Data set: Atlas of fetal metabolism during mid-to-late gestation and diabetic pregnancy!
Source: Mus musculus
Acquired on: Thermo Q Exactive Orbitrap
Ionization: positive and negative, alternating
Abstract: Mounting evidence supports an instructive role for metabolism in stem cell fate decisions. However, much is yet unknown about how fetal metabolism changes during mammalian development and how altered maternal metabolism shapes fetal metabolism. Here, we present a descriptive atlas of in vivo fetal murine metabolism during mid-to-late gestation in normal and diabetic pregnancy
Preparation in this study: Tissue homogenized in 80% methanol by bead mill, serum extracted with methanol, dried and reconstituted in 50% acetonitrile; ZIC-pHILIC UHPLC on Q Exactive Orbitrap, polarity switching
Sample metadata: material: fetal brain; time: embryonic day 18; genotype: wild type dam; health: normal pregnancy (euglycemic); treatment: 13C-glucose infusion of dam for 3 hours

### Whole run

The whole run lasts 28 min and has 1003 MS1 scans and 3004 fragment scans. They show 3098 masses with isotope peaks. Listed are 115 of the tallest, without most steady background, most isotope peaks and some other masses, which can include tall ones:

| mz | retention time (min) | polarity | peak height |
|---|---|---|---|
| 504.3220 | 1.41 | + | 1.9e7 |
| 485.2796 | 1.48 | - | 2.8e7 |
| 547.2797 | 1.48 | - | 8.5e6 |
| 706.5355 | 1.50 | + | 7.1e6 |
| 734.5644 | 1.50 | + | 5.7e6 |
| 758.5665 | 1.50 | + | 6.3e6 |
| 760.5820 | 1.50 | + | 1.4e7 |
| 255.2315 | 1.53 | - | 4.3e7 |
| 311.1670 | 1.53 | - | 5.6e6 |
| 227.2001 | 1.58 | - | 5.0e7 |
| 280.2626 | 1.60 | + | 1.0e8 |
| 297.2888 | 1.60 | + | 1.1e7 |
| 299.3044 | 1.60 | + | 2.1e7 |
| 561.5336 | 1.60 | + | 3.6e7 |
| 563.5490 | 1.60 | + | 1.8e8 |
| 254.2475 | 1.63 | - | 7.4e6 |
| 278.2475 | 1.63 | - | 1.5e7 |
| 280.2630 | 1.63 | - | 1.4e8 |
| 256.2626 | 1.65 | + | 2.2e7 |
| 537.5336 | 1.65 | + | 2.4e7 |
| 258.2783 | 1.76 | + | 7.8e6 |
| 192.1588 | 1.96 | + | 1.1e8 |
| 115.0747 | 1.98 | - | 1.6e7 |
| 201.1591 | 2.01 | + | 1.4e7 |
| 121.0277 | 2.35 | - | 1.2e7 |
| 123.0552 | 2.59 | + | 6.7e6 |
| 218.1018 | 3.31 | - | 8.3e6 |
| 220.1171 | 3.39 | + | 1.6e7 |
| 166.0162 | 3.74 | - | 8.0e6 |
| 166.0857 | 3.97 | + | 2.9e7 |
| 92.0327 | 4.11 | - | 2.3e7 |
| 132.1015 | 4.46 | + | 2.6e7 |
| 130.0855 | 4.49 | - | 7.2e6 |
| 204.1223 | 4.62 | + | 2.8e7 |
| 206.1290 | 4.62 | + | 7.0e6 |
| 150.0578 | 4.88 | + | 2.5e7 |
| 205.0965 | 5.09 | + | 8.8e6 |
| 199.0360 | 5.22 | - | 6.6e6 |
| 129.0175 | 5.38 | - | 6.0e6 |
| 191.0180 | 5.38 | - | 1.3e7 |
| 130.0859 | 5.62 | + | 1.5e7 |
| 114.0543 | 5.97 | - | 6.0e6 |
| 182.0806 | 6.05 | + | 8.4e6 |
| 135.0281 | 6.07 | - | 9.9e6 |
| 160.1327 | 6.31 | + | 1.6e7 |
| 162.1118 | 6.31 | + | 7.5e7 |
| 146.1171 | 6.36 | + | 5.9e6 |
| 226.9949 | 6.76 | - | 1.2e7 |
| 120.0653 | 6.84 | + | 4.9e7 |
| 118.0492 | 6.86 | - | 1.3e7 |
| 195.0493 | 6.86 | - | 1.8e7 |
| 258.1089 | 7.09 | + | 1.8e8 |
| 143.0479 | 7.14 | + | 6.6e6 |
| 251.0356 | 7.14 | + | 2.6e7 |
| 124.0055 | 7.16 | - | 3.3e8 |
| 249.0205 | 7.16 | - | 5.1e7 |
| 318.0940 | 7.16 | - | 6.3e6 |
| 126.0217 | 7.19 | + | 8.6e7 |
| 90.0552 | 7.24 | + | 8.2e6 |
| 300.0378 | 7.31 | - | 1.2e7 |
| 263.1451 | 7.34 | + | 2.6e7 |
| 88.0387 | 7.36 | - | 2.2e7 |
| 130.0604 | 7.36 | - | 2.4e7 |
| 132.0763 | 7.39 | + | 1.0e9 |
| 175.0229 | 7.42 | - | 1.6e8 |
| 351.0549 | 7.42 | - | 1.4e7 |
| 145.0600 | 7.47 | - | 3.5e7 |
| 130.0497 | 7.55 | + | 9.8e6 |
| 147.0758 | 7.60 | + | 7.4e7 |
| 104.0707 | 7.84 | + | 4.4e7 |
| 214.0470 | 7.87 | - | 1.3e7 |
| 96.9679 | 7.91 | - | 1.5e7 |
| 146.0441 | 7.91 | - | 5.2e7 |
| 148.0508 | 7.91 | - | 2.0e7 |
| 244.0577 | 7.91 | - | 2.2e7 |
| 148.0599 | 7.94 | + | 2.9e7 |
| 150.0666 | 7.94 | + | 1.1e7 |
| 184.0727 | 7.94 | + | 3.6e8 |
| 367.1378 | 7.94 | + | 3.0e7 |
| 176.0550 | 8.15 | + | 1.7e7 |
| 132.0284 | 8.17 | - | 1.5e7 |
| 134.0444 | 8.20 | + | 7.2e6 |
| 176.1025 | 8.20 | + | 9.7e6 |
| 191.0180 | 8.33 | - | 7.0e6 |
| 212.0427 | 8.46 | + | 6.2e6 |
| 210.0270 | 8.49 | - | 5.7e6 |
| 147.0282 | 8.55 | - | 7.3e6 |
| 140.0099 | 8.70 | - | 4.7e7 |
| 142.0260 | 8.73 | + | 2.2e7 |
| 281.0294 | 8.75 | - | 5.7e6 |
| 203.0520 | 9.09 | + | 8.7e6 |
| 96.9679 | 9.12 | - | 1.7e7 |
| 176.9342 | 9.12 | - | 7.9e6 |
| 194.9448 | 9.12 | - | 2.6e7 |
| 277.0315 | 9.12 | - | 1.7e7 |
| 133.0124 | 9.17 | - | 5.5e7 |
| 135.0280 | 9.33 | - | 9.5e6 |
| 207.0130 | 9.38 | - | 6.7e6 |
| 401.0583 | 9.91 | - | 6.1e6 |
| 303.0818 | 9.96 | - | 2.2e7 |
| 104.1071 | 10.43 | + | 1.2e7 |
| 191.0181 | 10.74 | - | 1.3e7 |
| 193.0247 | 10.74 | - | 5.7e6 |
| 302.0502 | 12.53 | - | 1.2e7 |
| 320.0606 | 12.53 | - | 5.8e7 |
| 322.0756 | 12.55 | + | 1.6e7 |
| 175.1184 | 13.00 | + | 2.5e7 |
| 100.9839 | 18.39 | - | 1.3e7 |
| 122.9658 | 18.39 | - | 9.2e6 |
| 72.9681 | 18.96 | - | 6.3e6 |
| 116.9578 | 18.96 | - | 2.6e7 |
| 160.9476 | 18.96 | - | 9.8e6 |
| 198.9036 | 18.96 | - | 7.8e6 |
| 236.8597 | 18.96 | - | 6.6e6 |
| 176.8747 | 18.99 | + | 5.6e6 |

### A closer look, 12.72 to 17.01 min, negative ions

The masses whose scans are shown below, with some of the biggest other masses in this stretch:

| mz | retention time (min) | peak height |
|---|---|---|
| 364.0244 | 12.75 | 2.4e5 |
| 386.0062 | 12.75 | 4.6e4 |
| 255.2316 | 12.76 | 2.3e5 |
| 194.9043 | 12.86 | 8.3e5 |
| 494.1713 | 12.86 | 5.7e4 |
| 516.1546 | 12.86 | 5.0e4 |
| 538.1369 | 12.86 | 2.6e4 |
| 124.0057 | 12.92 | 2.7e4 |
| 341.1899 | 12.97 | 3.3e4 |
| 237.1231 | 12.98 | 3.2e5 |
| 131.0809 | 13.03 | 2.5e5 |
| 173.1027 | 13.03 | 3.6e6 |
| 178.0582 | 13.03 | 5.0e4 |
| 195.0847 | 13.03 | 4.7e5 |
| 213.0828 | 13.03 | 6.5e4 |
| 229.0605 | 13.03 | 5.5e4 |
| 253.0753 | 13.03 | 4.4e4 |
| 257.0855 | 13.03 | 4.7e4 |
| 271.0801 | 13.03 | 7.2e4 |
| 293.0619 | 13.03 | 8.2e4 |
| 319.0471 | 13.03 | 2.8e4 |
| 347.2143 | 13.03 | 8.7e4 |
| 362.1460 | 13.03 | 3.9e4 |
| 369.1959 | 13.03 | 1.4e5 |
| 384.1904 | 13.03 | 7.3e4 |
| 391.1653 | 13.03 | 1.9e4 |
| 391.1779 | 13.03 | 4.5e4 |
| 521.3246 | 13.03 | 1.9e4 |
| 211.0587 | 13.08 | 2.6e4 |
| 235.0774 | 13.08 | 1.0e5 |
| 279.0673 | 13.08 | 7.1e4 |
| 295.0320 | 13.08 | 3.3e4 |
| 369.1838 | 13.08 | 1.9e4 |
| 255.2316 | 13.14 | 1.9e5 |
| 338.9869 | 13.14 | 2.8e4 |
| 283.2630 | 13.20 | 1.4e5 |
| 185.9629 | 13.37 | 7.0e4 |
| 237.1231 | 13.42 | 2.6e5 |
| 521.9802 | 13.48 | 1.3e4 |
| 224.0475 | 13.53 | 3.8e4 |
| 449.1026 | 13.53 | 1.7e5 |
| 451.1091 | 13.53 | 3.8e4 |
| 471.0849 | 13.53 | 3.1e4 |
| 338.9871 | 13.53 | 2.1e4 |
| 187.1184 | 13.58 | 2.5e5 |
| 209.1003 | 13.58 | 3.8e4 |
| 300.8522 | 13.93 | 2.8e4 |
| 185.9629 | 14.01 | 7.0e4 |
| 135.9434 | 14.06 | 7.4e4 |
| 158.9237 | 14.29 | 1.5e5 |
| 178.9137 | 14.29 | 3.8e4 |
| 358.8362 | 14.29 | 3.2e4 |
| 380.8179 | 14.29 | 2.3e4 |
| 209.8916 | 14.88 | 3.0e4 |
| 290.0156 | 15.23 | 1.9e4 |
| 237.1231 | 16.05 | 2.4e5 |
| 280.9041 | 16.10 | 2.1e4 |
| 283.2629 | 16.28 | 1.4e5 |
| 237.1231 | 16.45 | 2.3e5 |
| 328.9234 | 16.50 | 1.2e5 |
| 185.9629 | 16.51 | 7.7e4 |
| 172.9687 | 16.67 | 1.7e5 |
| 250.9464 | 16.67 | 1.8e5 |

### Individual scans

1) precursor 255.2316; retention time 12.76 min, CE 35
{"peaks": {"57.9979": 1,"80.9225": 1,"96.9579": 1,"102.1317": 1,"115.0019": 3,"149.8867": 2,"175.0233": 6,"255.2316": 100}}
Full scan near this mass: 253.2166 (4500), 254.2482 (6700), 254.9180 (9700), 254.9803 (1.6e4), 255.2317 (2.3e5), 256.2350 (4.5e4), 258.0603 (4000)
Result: Best ion formula, uncertain: C16H31O2-. A better scan would help confirm this.

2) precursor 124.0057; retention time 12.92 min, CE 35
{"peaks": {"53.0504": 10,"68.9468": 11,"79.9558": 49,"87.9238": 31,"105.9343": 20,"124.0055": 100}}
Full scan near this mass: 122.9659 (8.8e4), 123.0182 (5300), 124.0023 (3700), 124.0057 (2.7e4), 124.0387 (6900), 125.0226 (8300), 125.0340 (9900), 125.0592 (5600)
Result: Likely inorganic or metal-containing ion.

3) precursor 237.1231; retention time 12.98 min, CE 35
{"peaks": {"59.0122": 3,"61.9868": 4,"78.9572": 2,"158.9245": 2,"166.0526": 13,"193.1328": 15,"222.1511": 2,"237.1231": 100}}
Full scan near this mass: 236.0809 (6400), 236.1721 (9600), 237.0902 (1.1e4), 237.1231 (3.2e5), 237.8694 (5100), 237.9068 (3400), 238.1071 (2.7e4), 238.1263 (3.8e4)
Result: Best ion formula, uncertain: C12H17N2O3-. A better scan would help confirm this.

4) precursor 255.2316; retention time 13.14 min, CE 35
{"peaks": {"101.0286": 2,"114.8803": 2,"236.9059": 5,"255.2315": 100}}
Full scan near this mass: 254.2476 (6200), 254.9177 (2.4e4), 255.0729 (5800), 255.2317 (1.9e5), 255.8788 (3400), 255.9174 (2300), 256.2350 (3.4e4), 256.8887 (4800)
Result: Best ion formula, uncertain: C16H31O2-.

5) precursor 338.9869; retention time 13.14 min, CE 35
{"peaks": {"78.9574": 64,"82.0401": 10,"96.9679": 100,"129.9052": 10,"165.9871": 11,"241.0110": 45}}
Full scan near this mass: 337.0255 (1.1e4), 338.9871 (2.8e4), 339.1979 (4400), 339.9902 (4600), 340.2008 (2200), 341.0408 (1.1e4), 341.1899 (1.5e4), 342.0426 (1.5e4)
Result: The ion is C6H13O12P2-. A better scan would help confirm this. Much of the strong signal is not assigned to this ion.

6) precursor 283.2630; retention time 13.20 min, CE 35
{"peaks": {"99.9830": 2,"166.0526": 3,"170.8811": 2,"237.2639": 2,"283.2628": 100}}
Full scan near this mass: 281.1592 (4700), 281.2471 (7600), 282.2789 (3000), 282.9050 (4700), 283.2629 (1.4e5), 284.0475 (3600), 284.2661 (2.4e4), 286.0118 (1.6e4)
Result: The ion is C18H35O2-.

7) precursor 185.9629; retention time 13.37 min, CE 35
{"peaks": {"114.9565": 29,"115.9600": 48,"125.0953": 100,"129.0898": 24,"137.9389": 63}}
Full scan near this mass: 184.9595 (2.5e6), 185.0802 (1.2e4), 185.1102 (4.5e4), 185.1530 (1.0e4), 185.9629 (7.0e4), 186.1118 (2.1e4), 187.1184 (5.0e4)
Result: Likely inorganic or metal-containing ion.

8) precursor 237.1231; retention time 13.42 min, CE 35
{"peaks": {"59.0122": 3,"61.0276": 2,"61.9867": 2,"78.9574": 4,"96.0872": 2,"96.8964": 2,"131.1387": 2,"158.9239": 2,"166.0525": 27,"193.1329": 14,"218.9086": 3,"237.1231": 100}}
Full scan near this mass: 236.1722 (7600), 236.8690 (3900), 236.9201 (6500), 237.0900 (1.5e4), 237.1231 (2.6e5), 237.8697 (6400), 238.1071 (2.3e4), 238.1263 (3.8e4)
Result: Best ion formula, uncertain: C12H17N2O3-. A better scan would help confirm this.

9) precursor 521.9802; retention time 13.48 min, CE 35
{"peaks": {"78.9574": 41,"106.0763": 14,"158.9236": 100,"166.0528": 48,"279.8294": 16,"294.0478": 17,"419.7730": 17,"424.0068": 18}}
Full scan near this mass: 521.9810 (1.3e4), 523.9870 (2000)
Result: The ion is C10H15N5O14P3-. Much of the strong signal is not assigned to this ion.

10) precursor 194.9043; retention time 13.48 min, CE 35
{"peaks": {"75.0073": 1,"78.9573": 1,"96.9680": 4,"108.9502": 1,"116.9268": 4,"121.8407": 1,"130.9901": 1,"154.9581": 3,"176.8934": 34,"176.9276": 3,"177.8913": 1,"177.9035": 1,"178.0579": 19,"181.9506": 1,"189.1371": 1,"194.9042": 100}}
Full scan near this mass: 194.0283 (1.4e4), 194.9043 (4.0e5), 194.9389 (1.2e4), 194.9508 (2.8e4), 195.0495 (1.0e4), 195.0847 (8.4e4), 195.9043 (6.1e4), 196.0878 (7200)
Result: Likely inorganic or metal-containing ion.

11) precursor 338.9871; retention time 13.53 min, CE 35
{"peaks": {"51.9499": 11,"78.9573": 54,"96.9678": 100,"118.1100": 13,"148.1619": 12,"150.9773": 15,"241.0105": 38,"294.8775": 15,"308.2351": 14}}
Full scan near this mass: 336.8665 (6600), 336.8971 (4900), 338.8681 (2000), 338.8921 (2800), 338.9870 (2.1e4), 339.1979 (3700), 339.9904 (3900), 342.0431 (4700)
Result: The ion is C6H13O12P2-. A better scan would help confirm this. Much of the strong signal is not assigned to this ion.

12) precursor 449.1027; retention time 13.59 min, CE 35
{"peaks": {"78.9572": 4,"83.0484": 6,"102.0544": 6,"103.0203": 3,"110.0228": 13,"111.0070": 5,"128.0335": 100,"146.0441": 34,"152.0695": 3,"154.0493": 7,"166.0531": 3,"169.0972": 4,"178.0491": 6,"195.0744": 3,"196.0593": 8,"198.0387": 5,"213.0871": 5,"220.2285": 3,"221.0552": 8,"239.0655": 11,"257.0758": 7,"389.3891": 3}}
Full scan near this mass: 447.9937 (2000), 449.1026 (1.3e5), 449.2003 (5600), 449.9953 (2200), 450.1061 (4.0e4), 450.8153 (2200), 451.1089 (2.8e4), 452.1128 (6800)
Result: Best ion formula, uncertain: C16H21N2O13-.

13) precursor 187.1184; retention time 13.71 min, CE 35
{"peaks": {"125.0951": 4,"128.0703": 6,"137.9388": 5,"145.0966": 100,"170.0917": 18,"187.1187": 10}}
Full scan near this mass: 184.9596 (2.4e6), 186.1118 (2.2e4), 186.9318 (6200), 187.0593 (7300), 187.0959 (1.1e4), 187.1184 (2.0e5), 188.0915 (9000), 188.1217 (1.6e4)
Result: Tentatively Homoarginine, N=C(N)NCCCCC(N)C(=O)O (C7H16N4O2, [M-H]-). Much of the strong signal is not assigned to this ion.

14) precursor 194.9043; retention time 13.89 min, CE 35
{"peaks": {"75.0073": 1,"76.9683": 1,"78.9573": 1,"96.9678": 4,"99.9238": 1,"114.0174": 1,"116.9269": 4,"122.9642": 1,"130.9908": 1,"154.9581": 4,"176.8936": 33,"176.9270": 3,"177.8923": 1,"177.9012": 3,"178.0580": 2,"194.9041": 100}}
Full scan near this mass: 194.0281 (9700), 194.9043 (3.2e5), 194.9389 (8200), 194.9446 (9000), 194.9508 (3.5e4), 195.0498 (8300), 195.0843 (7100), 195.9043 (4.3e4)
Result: Likely inorganic or metal-containing ion.

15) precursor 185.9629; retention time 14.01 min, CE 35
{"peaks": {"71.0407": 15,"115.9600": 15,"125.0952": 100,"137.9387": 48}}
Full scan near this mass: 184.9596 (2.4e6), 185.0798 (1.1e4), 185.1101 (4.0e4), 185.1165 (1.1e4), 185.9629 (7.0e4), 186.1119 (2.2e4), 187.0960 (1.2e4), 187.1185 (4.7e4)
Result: Likely inorganic or metal-containing ion. A better scan would help confirm this.

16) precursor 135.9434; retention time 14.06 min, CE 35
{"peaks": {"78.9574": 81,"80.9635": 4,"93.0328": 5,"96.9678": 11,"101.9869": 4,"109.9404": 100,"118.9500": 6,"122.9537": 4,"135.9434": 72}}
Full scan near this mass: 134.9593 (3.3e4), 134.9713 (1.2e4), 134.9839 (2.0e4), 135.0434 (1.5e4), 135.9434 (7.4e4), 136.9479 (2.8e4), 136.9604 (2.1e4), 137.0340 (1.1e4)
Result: Likely inorganic or metal-containing ion.

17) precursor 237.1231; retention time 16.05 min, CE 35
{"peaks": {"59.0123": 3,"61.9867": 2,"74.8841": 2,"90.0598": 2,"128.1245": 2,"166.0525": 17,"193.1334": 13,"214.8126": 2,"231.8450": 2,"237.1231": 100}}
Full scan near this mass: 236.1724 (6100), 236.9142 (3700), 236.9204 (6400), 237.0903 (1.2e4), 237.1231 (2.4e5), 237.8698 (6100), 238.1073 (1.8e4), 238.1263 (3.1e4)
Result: Best ion formula, uncertain: C12H17N2O3-. A better scan would help confirm this.

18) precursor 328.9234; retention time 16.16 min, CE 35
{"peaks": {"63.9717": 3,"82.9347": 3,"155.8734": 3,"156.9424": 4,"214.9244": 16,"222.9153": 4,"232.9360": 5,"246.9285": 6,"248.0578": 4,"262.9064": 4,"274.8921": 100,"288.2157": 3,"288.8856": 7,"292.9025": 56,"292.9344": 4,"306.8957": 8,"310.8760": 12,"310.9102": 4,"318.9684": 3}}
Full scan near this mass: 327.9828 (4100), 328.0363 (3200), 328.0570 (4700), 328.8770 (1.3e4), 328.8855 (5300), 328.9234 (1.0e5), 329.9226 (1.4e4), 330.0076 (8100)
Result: Likely inorganic or metal-containing ion.

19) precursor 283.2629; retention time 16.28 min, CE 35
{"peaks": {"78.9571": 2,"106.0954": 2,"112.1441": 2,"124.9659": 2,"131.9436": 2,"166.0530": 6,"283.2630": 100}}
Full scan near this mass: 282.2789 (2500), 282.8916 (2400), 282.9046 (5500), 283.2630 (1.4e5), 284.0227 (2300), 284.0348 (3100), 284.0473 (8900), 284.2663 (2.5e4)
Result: Best ion formula, uncertain: C18H35O2-.

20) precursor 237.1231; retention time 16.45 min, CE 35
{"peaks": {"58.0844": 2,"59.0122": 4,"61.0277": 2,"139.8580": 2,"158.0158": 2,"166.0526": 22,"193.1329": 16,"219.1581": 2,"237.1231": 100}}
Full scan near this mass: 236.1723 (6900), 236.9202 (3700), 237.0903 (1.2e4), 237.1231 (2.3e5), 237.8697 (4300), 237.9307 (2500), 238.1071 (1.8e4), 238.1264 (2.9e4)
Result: Best ion formula, uncertain: C12H17N2O3-. A better scan would help confirm this.

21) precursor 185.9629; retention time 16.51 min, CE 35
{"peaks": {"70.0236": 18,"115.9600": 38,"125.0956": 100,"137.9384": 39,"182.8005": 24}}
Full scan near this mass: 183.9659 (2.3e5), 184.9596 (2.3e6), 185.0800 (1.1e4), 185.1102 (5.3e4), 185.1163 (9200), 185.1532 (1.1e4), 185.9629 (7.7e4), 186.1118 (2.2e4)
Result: Likely inorganic or metal-containing ion. A better scan would help confirm this.

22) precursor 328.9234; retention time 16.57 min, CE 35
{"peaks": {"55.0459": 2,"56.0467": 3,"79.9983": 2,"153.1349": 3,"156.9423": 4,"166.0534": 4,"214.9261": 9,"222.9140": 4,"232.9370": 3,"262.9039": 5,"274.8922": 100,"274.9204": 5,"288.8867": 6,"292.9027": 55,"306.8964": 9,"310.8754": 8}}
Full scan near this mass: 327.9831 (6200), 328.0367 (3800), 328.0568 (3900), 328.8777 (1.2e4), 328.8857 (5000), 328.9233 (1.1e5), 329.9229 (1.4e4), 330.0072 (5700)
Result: Likely inorganic or metal-containing ion.

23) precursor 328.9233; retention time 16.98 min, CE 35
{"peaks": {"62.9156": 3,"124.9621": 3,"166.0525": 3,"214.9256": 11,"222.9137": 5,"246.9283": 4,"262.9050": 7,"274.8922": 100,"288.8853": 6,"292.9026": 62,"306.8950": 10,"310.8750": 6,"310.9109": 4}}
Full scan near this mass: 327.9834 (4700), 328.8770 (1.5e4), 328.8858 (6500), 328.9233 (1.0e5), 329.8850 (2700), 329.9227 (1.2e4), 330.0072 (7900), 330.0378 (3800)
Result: Likely inorganic or metal-containing ion.

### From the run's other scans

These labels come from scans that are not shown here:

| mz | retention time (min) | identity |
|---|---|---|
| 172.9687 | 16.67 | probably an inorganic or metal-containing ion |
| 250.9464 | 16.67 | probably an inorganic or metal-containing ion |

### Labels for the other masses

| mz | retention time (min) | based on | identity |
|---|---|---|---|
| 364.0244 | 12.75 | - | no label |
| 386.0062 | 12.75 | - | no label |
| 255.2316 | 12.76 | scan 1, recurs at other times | tentatively C16H31O2- (perhaps background, or a peak's tail) |
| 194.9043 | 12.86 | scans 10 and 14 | probably an inorganic or metal-containing ion |
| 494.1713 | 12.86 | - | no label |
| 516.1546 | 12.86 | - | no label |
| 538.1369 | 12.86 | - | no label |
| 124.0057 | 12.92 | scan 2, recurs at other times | probably an inorganic or metal-containing ion (perhaps background, or a peak's tail) |
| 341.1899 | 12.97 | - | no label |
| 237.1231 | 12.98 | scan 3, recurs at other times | tentatively C12H17N2O3- (perhaps background, or a peak's tail) |
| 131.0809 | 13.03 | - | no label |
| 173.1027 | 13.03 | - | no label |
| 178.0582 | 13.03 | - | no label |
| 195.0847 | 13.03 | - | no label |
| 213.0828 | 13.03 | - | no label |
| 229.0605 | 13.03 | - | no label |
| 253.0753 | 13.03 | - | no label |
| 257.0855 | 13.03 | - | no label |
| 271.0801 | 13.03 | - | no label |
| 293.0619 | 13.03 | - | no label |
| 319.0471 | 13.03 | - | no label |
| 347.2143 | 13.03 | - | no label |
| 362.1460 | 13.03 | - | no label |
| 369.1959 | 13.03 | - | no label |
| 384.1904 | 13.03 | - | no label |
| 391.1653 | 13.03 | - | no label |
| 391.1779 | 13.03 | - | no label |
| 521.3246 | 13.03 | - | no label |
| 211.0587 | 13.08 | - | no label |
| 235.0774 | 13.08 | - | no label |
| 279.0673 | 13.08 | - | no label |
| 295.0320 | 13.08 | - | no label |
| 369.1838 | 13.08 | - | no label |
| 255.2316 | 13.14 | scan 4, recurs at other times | tentatively C16H31O2- (perhaps background, or a peak's tail) |
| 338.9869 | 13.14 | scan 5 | probably C6H13O12P2- (the spectrum may be mixed) |
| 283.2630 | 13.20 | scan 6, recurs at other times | probably C18H35O2- (perhaps background, or a peak's tail) |
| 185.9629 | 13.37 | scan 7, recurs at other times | probably an inorganic or metal-containing ion (perhaps background, or a peak's tail) |
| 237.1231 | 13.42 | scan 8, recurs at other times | tentatively C12H17N2O3- (perhaps background, or a peak's tail) |
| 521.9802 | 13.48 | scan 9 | probably C10H15N5O14P3- (the spectrum may be mixed) |
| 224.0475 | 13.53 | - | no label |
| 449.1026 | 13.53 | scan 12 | tentatively C16H21N2O13- |
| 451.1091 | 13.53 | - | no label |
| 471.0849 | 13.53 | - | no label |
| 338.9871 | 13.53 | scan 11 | probably C6H13O12P2- (the spectrum may be mixed) |
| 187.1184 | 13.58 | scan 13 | tentatively Homoarginine, C7H16N4O2 [M-H]- (the spectrum may be mixed) |
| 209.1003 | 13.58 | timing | probably [M+Na-2H]- of the molecule that gives 187.1184 (tentatively Homoarginine) |
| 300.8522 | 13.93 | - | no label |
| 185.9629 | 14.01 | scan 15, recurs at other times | probably an inorganic or metal-containing ion (perhaps background, or a peak's tail) |
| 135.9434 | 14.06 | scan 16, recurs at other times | probably an inorganic or metal-containing ion (perhaps background, or a peak's tail) |
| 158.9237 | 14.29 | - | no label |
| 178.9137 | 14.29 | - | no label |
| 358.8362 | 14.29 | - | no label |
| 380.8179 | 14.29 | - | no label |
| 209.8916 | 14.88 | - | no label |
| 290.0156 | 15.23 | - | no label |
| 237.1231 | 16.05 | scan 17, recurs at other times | tentatively C12H17N2O3- (perhaps background, or a peak's tail) |
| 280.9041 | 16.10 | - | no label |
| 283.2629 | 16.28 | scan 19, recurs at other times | tentatively C18H35O2- (perhaps background, or a peak's tail) |
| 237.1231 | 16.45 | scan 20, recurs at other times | tentatively C12H17N2O3- (perhaps background, or a peak's tail) |
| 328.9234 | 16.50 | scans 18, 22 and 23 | probably an inorganic or metal-containing ion |
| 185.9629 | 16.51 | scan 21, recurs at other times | probably an inorganic or metal-containing ion (perhaps background, or a peak's tail) |

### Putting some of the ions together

- At 13.58 min, 2 masses probably come from one molecule, tentatively Homoarginine (C7H16N4O2): 187.1184 [M-H]- and 209.1003 [M+Na-2H]-.